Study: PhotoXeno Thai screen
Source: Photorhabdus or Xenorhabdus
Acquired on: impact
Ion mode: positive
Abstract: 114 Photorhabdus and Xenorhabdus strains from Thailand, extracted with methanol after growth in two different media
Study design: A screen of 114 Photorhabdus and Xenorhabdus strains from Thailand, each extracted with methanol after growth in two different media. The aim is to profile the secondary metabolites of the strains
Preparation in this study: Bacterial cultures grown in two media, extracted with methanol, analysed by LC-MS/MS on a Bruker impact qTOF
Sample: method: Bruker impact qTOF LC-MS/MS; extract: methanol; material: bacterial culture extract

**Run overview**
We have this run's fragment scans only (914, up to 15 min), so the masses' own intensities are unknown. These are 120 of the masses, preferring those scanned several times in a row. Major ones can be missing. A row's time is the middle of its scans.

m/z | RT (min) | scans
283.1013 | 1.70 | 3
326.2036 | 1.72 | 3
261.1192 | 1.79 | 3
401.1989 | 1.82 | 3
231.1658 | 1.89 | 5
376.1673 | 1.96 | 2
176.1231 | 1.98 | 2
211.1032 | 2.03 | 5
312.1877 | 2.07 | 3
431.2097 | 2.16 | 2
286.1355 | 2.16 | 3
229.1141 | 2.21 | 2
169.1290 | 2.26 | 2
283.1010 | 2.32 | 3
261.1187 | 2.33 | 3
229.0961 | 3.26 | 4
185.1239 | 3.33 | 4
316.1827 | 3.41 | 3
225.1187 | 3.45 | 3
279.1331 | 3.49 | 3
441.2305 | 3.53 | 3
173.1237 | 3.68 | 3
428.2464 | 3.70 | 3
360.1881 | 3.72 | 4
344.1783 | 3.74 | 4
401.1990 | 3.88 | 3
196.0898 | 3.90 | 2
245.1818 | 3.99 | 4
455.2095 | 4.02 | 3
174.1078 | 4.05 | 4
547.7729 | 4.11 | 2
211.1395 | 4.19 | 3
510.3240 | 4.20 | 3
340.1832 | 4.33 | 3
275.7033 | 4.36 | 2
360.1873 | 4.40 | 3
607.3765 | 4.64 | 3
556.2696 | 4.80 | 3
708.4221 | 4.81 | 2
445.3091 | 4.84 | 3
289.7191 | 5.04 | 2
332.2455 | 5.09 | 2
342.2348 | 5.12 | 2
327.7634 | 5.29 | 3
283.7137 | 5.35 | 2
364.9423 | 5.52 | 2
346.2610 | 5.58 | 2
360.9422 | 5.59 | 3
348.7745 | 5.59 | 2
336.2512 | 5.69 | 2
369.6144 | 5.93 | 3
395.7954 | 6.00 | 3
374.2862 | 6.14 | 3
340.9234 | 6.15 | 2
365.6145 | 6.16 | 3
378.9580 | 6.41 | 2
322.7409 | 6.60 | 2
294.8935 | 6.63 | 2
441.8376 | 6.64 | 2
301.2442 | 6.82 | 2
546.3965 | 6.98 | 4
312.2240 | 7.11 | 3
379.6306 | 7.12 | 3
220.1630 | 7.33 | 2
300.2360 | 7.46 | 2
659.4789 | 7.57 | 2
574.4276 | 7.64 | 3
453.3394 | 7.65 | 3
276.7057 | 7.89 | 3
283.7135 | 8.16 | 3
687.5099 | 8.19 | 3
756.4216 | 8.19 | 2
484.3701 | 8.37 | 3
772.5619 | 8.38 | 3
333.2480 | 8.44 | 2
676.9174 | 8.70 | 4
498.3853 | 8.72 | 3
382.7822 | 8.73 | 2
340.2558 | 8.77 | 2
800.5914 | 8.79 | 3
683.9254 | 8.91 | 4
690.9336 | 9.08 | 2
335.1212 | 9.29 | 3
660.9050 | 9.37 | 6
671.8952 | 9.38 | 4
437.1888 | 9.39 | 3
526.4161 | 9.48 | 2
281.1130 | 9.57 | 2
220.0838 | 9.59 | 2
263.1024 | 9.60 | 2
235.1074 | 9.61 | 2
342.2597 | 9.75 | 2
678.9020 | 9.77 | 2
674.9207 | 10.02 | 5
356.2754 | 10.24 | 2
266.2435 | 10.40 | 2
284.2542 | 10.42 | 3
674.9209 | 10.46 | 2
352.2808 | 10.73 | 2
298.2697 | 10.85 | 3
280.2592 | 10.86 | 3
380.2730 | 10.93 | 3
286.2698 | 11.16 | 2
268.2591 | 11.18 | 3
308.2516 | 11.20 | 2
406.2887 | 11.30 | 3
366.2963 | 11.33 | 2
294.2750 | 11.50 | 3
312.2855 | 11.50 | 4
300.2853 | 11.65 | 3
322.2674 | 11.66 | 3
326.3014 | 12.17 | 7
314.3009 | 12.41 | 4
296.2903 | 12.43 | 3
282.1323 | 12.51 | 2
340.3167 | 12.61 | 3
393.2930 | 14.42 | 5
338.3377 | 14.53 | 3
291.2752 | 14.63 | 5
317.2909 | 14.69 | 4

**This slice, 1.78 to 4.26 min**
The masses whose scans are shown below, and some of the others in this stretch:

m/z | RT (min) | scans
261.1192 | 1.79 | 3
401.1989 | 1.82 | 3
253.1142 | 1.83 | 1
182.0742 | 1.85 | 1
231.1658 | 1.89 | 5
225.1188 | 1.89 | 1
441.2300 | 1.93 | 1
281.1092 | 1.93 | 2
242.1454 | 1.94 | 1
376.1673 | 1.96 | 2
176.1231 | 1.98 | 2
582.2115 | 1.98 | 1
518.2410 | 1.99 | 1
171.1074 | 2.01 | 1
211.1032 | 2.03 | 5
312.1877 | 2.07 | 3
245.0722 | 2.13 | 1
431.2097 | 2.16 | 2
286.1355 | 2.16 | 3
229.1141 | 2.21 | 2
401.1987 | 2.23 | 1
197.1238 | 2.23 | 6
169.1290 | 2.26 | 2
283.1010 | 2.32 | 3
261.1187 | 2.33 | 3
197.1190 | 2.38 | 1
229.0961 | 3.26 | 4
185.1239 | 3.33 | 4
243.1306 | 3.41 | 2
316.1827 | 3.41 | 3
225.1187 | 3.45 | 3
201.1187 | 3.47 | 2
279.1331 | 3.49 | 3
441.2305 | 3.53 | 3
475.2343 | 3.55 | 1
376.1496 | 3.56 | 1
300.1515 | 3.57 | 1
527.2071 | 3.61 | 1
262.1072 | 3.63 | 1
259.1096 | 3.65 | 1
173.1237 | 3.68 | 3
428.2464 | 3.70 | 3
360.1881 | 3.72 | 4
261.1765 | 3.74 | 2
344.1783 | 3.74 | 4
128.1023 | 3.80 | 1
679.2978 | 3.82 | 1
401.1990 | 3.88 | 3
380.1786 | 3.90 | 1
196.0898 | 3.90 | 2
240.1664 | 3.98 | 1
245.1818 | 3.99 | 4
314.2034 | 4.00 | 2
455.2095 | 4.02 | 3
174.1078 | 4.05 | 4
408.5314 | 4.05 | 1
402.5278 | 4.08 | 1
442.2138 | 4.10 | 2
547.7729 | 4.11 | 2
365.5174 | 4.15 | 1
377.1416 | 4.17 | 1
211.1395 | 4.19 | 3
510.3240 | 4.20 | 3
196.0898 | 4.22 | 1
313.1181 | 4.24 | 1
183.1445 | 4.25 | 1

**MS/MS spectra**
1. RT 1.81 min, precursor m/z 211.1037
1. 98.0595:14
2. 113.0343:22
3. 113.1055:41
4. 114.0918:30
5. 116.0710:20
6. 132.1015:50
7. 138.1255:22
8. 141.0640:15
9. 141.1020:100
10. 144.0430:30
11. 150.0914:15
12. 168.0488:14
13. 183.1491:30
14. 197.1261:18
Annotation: Ion formula probably C10H15N2O3+. This scan alone may not settle the call. Estimated probability 0.57.
Annotated peaks: m/z 150.0914 C9H12NO+ loss of CH3NO2; m/z 144.0430 C9H6NO+; m/z 141.1020 C7H13N2O+ loss of C3H2O2; m/z 141.0640 C6H9N2O2+ loss of C4H6O; m/z 116.0710 C5H10NO2+ loss of C5H5NO; m/z 114.0918 C6H12NO+ loss of C4H3NO2; m/z 113.1055 C6H13N2+ loss of C4H2O3; m/z 113.0343 C4H5N2O2+ loss of C6H10O; m/z 98.0595 C5H8NO+

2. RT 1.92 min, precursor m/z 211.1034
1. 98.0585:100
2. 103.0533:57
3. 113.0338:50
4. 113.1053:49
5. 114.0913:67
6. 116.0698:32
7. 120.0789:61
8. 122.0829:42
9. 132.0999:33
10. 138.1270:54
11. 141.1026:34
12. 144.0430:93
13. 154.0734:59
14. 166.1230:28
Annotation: By mass alone: 116.0698 C5H10NO2+, 113.1053 C6H13N2+.

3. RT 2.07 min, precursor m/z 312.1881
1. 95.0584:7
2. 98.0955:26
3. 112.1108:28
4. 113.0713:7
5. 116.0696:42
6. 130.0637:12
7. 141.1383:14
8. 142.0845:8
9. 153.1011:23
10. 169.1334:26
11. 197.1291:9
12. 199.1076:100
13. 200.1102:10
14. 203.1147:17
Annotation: By mass alone: 141.1383 C8H17N2+, 116.0696 C5H10NO2+, 113.0713 C5H9N2O+, 112.1108 C7H14N+, 98.0955 C6H12N+.

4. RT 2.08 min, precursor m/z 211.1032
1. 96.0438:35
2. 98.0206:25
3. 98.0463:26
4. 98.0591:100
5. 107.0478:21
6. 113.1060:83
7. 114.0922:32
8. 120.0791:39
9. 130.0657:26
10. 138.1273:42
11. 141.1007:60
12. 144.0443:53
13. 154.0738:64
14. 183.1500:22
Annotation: By mass alone: 113.1060 C6H13N2+.

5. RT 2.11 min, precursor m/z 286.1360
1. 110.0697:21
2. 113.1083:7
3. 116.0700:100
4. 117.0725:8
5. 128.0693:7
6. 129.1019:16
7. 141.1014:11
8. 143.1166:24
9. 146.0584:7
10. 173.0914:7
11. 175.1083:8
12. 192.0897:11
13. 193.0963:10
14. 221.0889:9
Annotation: By mass alone: 116.0700 C5H10NO2+, 113.1083 C6H13N2+.

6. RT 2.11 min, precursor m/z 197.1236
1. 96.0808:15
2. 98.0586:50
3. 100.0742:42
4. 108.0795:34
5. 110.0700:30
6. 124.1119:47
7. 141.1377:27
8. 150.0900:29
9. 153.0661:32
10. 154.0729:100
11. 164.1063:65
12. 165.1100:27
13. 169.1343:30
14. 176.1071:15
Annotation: By mass alone: 141.1377 C8H17N2+, 124.1119 C8H14N+.

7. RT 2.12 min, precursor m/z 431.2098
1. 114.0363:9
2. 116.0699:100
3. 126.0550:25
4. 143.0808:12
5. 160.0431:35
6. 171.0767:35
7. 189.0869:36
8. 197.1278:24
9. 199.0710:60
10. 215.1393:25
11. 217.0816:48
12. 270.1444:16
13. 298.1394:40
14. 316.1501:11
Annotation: Ion C18H31N4O8+, likely [M+H]+ of C18H30N4O8; structure open. Estimated probability 0.85.
Annotated peaks: m/z 316.1501 C13H22N3O6+; m/z 298.1394 C13H20N3O5+; m/z 217.0816 C8H13N2O5+; m/z 199.0710 C8H11N2O4+; m/z 197.1278 C10H17N2O2+; m/z 189.0869 C7H13N2O4+; m/z 171.0767 C7H11N2O3+; m/z 143.0808 C6H11N2O2+; m/z 126.0550 C6H8NO2+; m/z 116.0699 C5H10NO2+

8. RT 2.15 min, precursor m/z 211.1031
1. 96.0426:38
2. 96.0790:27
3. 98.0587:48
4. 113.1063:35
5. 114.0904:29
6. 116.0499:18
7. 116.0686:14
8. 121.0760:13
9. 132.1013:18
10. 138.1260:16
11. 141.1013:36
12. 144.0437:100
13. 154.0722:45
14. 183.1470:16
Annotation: By mass alone: 116.0686 C5H10NO2+, 113.1063 C6H13N2+.

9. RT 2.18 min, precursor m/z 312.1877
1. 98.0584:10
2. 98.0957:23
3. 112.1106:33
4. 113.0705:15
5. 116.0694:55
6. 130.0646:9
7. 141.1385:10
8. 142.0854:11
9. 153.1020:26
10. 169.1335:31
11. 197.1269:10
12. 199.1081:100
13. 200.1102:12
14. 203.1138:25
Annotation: By mass alone: 141.1385 C8H17N2+, 116.0694 C5H10NO2+, 112.1106 C7H14N+, 98.0957 C6H12N+.

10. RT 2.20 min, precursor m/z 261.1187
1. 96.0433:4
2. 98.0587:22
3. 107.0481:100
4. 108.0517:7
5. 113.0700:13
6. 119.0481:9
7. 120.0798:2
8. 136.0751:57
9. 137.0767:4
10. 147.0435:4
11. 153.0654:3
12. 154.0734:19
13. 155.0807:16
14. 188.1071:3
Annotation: Likely cyclo(tyrosyl-prolyl), O=C1NC(Cc2ccc(O)cc2)C(=O)N2CCCC12 or a close isomer (C14H16N2O3, [M+H]+). Estimated probability 0.87. Class: Carboxylic acids and derivatives.
Annotated peaks: m/z 155.0807 C7H11N2O2+; m/z 147.0435 C9H7O2+; m/z 136.0751 C8H10NO+; m/z 119.0481 C8H7O+; m/z 113.0700 C5H9N2O+; m/z 107.0481 C7H7O+; m/z 98.0587 C5H8NO+

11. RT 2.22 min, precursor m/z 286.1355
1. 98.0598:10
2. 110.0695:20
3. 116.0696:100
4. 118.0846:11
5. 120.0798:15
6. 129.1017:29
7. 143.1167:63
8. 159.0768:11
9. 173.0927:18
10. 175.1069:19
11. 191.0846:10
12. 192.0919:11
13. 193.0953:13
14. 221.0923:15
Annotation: By mass alone: 118.0846 C5H12NO2+, 116.0696 C5H10NO2+.

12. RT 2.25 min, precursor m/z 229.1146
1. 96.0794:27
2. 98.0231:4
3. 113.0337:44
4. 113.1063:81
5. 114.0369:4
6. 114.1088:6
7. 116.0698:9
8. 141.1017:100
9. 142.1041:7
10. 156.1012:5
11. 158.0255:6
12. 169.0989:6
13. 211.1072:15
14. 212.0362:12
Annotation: Ion C10H17N2O4+, likely [M+H]+ of C10H16N2O4; structure open. This scan alone may not settle the call. Estimated probability 0.81.
Annotated peaks: m/z 211.1072 C10H15N2O3+ loss of H2O; m/z 156.1012 C8H14NO2+ loss of C2H3NO2; m/z 141.1017 C7H13N2O+ loss of C3H4O3; m/z 116.0698 C5H10NO2+; m/z 113.1063 C6H13N2+; m/z 113.0337 C4H5N2O2+; m/z 98.0231 C4H4NO2+; m/z 96.0794 C6H10N+

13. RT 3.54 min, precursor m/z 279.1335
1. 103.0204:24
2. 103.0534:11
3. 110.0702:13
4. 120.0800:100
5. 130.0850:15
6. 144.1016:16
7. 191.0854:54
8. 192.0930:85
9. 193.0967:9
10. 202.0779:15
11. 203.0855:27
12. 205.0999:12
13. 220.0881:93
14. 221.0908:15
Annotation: Unknown.

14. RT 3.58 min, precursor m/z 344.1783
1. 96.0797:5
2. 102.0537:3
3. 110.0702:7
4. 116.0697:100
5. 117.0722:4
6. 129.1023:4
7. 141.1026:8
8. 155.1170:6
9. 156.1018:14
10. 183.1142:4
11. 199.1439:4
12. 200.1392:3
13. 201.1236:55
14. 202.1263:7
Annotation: Ion C15H26N3O6+, likely [M+H]+ of C15H25N3O6; structure open. Estimated probability 0.84. Class: Carboxylic acids and derivatives.
Ranked candidates for C15H25N3O6 [M+H]+: Asp-Ile-Pro, CCC(C)C(NC(=O)C(N)CC(=O)O)C(=O)N1CCCC1C(=O)O: 28%; Asp-Leu-Pro, CC(C)CC(NC(=O)C(N)CC(=O)O)C(=O)N1CCCC1C(=O)O: 5%; not listed: 67%
Annotated peaks: m/z 201.1236 C9H17N2O3+; m/z 183.1142 C14H15+; m/z 156.1018 C8H14NO2+; m/z 155.1170 C8H15N2O+; m/z 141.1026 C7H13N2O+; m/z 116.0697 C5H10NO2+; m/z 110.0702 C5H8N3+; m/z 96.0797 C6H10N+

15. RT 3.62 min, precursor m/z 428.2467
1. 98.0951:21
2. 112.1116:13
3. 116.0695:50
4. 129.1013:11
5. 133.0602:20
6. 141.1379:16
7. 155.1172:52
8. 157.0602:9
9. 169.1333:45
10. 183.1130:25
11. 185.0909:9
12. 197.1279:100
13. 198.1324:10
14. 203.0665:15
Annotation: Ion C19H34N5O6+, likely [M+H]+ of C19H33N5O6; structure open. This scan alone may not settle the call. Estimated probability 0.80.
Annotated peaks: m/z 203.0665 C7H11N2O5+; m/z 197.1279 C10H17N2O2+; m/z 185.0909 C8H13N2O3+; m/z 183.1130 C9H15N2O2+; m/z 169.1333 C9H17N2O+; m/z 157.0602 C6H9N2O3+; m/z 155.1172 C8H15N2O+; m/z 141.1379 C8H17N2+; m/z 133.0602 C4H9N2O3+; m/z 116.0695 C5H10NO2+; m/z 112.1116 C7H14N+; m/z 98.0951 C6H12N+

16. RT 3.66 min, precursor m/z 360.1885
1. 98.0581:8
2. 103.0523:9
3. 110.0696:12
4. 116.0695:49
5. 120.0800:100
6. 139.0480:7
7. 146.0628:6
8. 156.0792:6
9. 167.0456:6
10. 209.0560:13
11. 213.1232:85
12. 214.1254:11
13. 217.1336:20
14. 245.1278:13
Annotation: Likely Phe-Pro-Pro, NC(Cc1ccccc1)C(=O)N1CCCC1C(=O)N1CCCC1C(=O)O or a close isomer (C19H25N3O4, [M+H]+). Estimated probability 0.73. Class: Polypeptides.
Annotated peaks: m/z 245.1278 C14H17N2O2+; m/z 217.1336 C13H17N2O+; m/z 213.1232 C10H17N2O3+; m/z 209.0560 C9H9N2O4+; m/z 167.0456 C7H7N2O3+; m/z 156.0792 C11H10N+; m/z 139.0480 C6H7N2O2+; m/z 120.0800 C8H10N+; m/z 116.0695 C5H10NO2+; m/z 110.0696 C5H8N3+; m/z 103.0523 C8H7+; m/z 98.0581 C5H8NO+

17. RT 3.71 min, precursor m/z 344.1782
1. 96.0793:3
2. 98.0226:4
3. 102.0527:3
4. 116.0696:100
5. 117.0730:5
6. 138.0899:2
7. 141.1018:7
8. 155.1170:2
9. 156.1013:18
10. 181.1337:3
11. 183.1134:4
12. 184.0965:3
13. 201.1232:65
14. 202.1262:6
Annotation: Ion C15H26N3O6+, likely [M+H]+ of C15H25N3O6; structure open. Estimated probability 0.85. Class: Carboxylic acids and derivatives.
Ranked candidates for C15H25N3O6 [M+H]+: Asp-Ile-Pro, CCC(C)C(NC(=O)C(N)CC(=O)O)C(=O)N1CCCC1C(=O)O: 28%; Asp-Leu-Pro, CC(C)CC(NC(=O)C(N)CC(=O)O)C(=O)N1CCCC1C(=O)O: 5%; not listed: 67%
Annotated peaks: m/z 201.1232 C9H17N2O3+; m/z 183.1134 C9H15N2O2+; m/z 156.1013 C8H14NO2+; m/z 141.1018 C7H13N2O+; m/z 116.0696 C5H10NO2+

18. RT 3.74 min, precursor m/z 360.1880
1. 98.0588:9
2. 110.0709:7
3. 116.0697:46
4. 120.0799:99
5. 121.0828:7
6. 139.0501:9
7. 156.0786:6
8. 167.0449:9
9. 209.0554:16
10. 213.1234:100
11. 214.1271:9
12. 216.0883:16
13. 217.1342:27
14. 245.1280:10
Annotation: Likely Phe-Pro-Pro, NC(Cc1ccccc1)C(=O)N1CCCC1C(=O)N1CCCC1C(=O)O or a close isomer (C19H25N3O4, [M+H]+). Estimated probability 0.74. Class: Polypeptides.
Annotated peaks: m/z 245.1280 C14H17N2O2+; m/z 217.1342 C13H17N2O+; m/z 213.1234 C10H17N2O3+; m/z 209.0554 C9H9N2O4+; m/z 167.0449 C7H7N2O3+; m/z 156.0786 C11H10N+; m/z 139.0501 C6H7N2O2+; m/z 120.0799 C8H10N+; m/z 116.0697 C5H10NO2+; m/z 110.0709 C5H8N3+; m/z 98.0588 C5H8NO+

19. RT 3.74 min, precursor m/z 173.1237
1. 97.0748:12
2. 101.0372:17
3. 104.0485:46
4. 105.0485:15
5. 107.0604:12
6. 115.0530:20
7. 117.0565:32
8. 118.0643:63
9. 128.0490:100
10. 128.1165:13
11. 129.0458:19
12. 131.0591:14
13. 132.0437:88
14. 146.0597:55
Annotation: Unassigned.

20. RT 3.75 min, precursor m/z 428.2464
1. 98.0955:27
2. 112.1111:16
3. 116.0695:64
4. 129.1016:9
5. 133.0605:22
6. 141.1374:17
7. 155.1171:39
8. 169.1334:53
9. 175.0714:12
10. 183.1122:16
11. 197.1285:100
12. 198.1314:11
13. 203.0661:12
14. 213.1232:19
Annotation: Ion C19H34N5O6+, likely [M+H]+ of C19H33N5O6; structure open. This scan alone may not settle the call. Estimated probability 0.84.
Annotated peaks: m/z 213.1232 C10H17N2O3+; m/z 203.0661 C7H11N2O5+; m/z 197.1285 C10H17N2O2+; m/z 183.1122 C9H15N2O2+; m/z 175.0714 C6H11N2O4+; m/z 169.1334 C9H17N2O+; m/z 155.1171 C8H15N2O+; m/z 141.1374 C8H17N2+; m/z 133.0605 C4H9N2O3+; m/z 116.0695 C5H10NO2+; m/z 112.1111 C7H14N+; m/z 98.0955 C6H12N+

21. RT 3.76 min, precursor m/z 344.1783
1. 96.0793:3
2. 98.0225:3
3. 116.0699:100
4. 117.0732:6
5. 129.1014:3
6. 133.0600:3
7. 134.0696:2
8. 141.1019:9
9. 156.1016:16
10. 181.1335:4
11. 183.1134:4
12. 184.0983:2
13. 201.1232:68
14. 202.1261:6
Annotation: Ion C15H26N3O6+, likely [M+H]+ of C15H25N3O6; structure open. Estimated probability 0.85. Class: Carboxylic acids and derivatives.
Ranked candidates for C15H25N3O6 [M+H]+: Asp-Ile-Pro, CCC(C)C(NC(=O)C(N)CC(=O)O)C(=O)N1CCCC1C(=O)O: 28%; Asp-Leu-Pro, CC(C)CC(NC(=O)C(N)CC(=O)O)C(=O)N1CCCC1C(=O)O: 5%; not listed: 67%
Annotated peaks: m/z 201.1232 C9H17N2O3+; m/z 183.1134 C9H15N2O2+; m/z 156.1016 C8H14NO2+; m/z 141.1019 C7H13N2O+; m/z 116.0699 C5H10NO2+

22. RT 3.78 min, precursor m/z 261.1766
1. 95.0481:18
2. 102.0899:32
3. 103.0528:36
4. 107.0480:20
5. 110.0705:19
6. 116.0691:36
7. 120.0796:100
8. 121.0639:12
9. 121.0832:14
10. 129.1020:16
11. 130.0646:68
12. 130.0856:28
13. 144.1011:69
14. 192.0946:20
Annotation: By mass alone: 116.0691 C5H10NO2+. Ranked ion formulas (unconfirmed): C12H25N2O4+, score 0.15.

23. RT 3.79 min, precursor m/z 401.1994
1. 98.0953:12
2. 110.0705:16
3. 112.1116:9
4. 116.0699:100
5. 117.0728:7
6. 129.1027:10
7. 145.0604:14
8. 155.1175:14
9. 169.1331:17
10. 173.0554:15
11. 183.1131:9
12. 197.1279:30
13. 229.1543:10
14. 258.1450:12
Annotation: Ion C17H29N4O7+, likely [M+H]+ of C17H28N4O7; structure open. Estimated probability 0.89.
Annotated peaks: m/z 229.1543 C11H21N2O3+; m/z 197.1279 C10H17N2O2+; m/z 183.1131 C9H15N2O2+; m/z 173.0554 C6H9N2O4+; m/z 169.1331 C9H17N2O+; m/z 155.1175 C8H15N2O+; m/z 145.0604 C5H9N2O3+; m/z 116.0699 C5H10NO2+; m/z 112.1116 C7H14N+; m/z 110.0705 C5H8N3+; m/z 98.0953 C6H12N+

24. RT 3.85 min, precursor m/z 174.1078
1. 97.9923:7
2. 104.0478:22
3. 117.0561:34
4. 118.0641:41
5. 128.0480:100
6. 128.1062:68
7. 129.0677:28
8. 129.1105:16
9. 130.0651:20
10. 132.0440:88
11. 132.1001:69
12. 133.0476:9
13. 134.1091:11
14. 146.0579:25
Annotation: Unassigned.

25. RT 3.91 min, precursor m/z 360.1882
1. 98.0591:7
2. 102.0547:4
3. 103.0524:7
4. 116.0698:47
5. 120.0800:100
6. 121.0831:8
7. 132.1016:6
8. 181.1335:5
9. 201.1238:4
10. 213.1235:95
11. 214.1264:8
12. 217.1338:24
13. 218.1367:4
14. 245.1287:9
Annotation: Likely Phe-Pro-Pro, NC(Cc1ccccc1)C(=O)N1CCCC1C(=O)N1CCCC1C(=O)O or a close isomer (C19H25N3O4, [M+H]+). Estimated probability 0.75. Class: Polypeptides.
Annotated peaks: m/z 245.1287 C14H17N2O2+; m/z 217.1338 C13H17N2O+; m/z 213.1235 C10H17N2O3+; m/z 181.1335 C10H17N2O+; m/z 132.1016 C6H14NO2+; m/z 120.0800 C8H10N+; m/z 116.0698 C5H10NO2+; m/z 103.0524 C8H7+; m/z 102.0547 C4H8NO2+; m/z 98.0591 C5H8NO+

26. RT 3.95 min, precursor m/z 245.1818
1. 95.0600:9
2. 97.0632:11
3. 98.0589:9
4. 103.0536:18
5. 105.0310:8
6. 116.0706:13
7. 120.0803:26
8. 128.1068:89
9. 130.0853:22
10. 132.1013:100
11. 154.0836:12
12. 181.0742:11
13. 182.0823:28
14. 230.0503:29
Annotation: Ranked ion formulas (unconfirmed): C12H25N2O3+, score 0.10.

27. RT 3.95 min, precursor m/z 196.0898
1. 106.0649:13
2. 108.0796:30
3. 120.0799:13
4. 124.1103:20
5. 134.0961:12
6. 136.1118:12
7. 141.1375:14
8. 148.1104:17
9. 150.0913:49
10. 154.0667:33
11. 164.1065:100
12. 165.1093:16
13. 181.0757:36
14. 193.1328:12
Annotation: By mass alone: 136.1118 C9H14N+.

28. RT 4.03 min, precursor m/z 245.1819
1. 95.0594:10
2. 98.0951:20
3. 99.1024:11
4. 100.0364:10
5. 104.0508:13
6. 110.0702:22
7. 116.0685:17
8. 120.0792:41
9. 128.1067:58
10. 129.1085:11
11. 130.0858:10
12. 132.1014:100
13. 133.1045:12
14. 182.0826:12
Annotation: By mass alone: 116.0685 C5H10NO2+, 98.0951 C6H12N+. Ranked ion formulas (unconfirmed): C12H25N2O3+, score 0.12.

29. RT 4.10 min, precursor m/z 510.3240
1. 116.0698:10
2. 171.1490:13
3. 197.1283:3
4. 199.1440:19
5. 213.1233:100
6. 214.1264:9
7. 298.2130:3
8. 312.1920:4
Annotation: Likely CC(C)C(N)C(=O)NC(C(=O)NC(C(=O)N1CCCC1C(=O)N1CCCC1C(=O)O)C(C)C)C(C)C or a close isomer (C25H43N5O6, [M+H]+). Estimated probability 0.78. Class: Polypeptides.
Annotated peaks: m/z 213.1233 C10H17N2O3+; m/z 199.1440 C10H19N2O2+; m/z 171.1490 C9H19N2O+; m/z 116.0698 C5H10NO2+

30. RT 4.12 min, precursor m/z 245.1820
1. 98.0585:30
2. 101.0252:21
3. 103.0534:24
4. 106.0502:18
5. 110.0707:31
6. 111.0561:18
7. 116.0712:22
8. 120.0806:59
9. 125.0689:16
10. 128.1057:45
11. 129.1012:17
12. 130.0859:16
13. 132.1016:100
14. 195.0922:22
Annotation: Ranked ion formulas (unconfirmed): C12H25N2O3+, score 0.15.

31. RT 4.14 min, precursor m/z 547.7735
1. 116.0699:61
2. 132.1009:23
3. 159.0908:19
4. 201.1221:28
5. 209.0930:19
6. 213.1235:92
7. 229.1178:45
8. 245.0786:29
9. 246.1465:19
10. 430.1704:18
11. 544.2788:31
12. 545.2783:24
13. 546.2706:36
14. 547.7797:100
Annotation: By mass alone: 116.0699 C5H10NO2+.

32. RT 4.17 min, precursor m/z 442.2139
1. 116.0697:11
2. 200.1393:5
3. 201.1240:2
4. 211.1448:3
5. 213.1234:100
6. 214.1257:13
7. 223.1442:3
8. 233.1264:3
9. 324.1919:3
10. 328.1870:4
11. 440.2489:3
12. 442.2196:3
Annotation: Ion formula probably C20H32N3O8+. Another ion of the same compound would help confirm this. Estimated probability 0.54.
Annotated peaks: m/z 442.2196 precursor; m/z 328.1870 C15H26N3O5+; m/z 213.1234 C10H17N2O3+; m/z 200.1393 C9H18N3O2+; m/z 116.0697 C5H10NO2+

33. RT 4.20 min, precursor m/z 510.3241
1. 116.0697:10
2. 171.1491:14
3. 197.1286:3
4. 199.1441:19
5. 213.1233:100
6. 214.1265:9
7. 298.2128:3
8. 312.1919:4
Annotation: Likely CC(C)C(N)C(=O)NC(C(=O)NC(C(=O)N1CCCC1C(=O)N1CCCC1C(=O)O)C(C)C)C(C)C or a close isomer (C25H43N5O6, [M+H]+). Estimated probability 0.78. Class: Polypeptides.
Annotated peaks: m/z 213.1233 C10H17N2O3+; m/z 199.1441 C10H19N2O2+; m/z 171.1491 C9H19N2O+; m/z 116.0697 C5H10NO2+

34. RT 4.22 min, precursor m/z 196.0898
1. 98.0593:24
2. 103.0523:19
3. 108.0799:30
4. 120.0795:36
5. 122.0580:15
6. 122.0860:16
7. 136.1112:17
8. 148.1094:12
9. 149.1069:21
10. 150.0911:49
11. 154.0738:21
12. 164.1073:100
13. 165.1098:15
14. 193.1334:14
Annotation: Unassigned.

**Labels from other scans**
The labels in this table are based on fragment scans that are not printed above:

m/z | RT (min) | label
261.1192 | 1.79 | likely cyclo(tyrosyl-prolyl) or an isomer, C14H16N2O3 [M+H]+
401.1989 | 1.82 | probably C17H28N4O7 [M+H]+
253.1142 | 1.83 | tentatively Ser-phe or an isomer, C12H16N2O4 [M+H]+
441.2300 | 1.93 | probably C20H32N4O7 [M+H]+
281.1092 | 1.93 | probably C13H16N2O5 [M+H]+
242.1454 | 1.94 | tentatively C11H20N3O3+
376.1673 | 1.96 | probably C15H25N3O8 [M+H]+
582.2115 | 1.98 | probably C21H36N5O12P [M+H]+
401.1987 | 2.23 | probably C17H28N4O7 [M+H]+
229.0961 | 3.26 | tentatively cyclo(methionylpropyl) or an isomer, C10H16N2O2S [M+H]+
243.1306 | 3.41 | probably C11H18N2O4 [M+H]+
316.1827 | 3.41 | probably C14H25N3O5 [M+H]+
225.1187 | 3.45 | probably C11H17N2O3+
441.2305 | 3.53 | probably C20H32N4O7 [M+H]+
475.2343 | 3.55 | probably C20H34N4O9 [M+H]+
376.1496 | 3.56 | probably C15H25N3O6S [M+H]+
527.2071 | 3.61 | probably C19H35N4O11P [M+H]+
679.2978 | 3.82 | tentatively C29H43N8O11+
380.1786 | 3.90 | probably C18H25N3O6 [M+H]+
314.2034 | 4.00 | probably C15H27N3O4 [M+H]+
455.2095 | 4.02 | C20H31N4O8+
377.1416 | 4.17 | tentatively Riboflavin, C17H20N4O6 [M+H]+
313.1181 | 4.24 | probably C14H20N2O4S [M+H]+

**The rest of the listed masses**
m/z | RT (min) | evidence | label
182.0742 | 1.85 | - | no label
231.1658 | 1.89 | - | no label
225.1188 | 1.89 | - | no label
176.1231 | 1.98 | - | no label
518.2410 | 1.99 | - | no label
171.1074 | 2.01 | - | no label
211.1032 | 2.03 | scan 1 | tentatively C10H15N2O3+
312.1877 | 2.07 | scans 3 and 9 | no label
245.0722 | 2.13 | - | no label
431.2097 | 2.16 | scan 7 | probably C18H30N4O8 [M+H]+
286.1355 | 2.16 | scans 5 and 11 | no label
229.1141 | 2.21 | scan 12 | probably C10H16N2O4 [M+H]+
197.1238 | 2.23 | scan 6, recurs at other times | no label (perhaps background, or a peak's tail)
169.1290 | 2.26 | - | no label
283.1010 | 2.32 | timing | probably [M+Na]+ of the molecule that gives 261.1187 (likely cyclo(tyrosyl-prolyl) or an isomer)
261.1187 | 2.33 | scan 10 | likely cyclo(tyrosyl-prolyl) or an isomer, C14H16N2O3 [M+H]+
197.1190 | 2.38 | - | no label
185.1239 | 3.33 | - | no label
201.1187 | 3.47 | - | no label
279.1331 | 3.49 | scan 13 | no label
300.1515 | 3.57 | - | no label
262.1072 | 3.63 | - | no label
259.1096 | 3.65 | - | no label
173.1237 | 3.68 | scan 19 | no label
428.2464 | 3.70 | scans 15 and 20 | probably C19H33N5O6 [M+H]+
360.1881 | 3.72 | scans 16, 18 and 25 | likely Phe-Pro-Pro or an isomer, C19H25N3O4 [M+H]+
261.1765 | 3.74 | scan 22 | no label
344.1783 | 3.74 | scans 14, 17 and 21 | probably C15H25N3O6 [M+H]+
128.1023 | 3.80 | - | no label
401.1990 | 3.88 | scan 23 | probably C17H28N4O7 [M+H]+
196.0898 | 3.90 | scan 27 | no label
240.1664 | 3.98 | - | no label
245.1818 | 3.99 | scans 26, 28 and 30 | no label
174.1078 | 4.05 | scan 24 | no label
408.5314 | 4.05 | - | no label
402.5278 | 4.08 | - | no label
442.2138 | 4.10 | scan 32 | tentatively C20H32N3O8+
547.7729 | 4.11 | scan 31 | no label
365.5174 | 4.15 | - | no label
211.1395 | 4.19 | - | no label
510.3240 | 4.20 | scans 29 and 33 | likely CC(C)C(N)C(=O)NC(C(=O)NC(C(=O)N1CCCC1C(=O)N1CCCC1C(=O)O)C(C)C)C(C)C or an isomer, C25H43N5O6 [M+H]+
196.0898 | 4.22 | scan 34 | no label
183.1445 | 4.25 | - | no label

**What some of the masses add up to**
- At 2.33 min, 2 masses probably come from one molecule, likely cyclo(tyrosyl-prolyl) or an isomer (C14H16N2O3): 261.1187 [M+H]+ and 283.1010 [M+Na]+.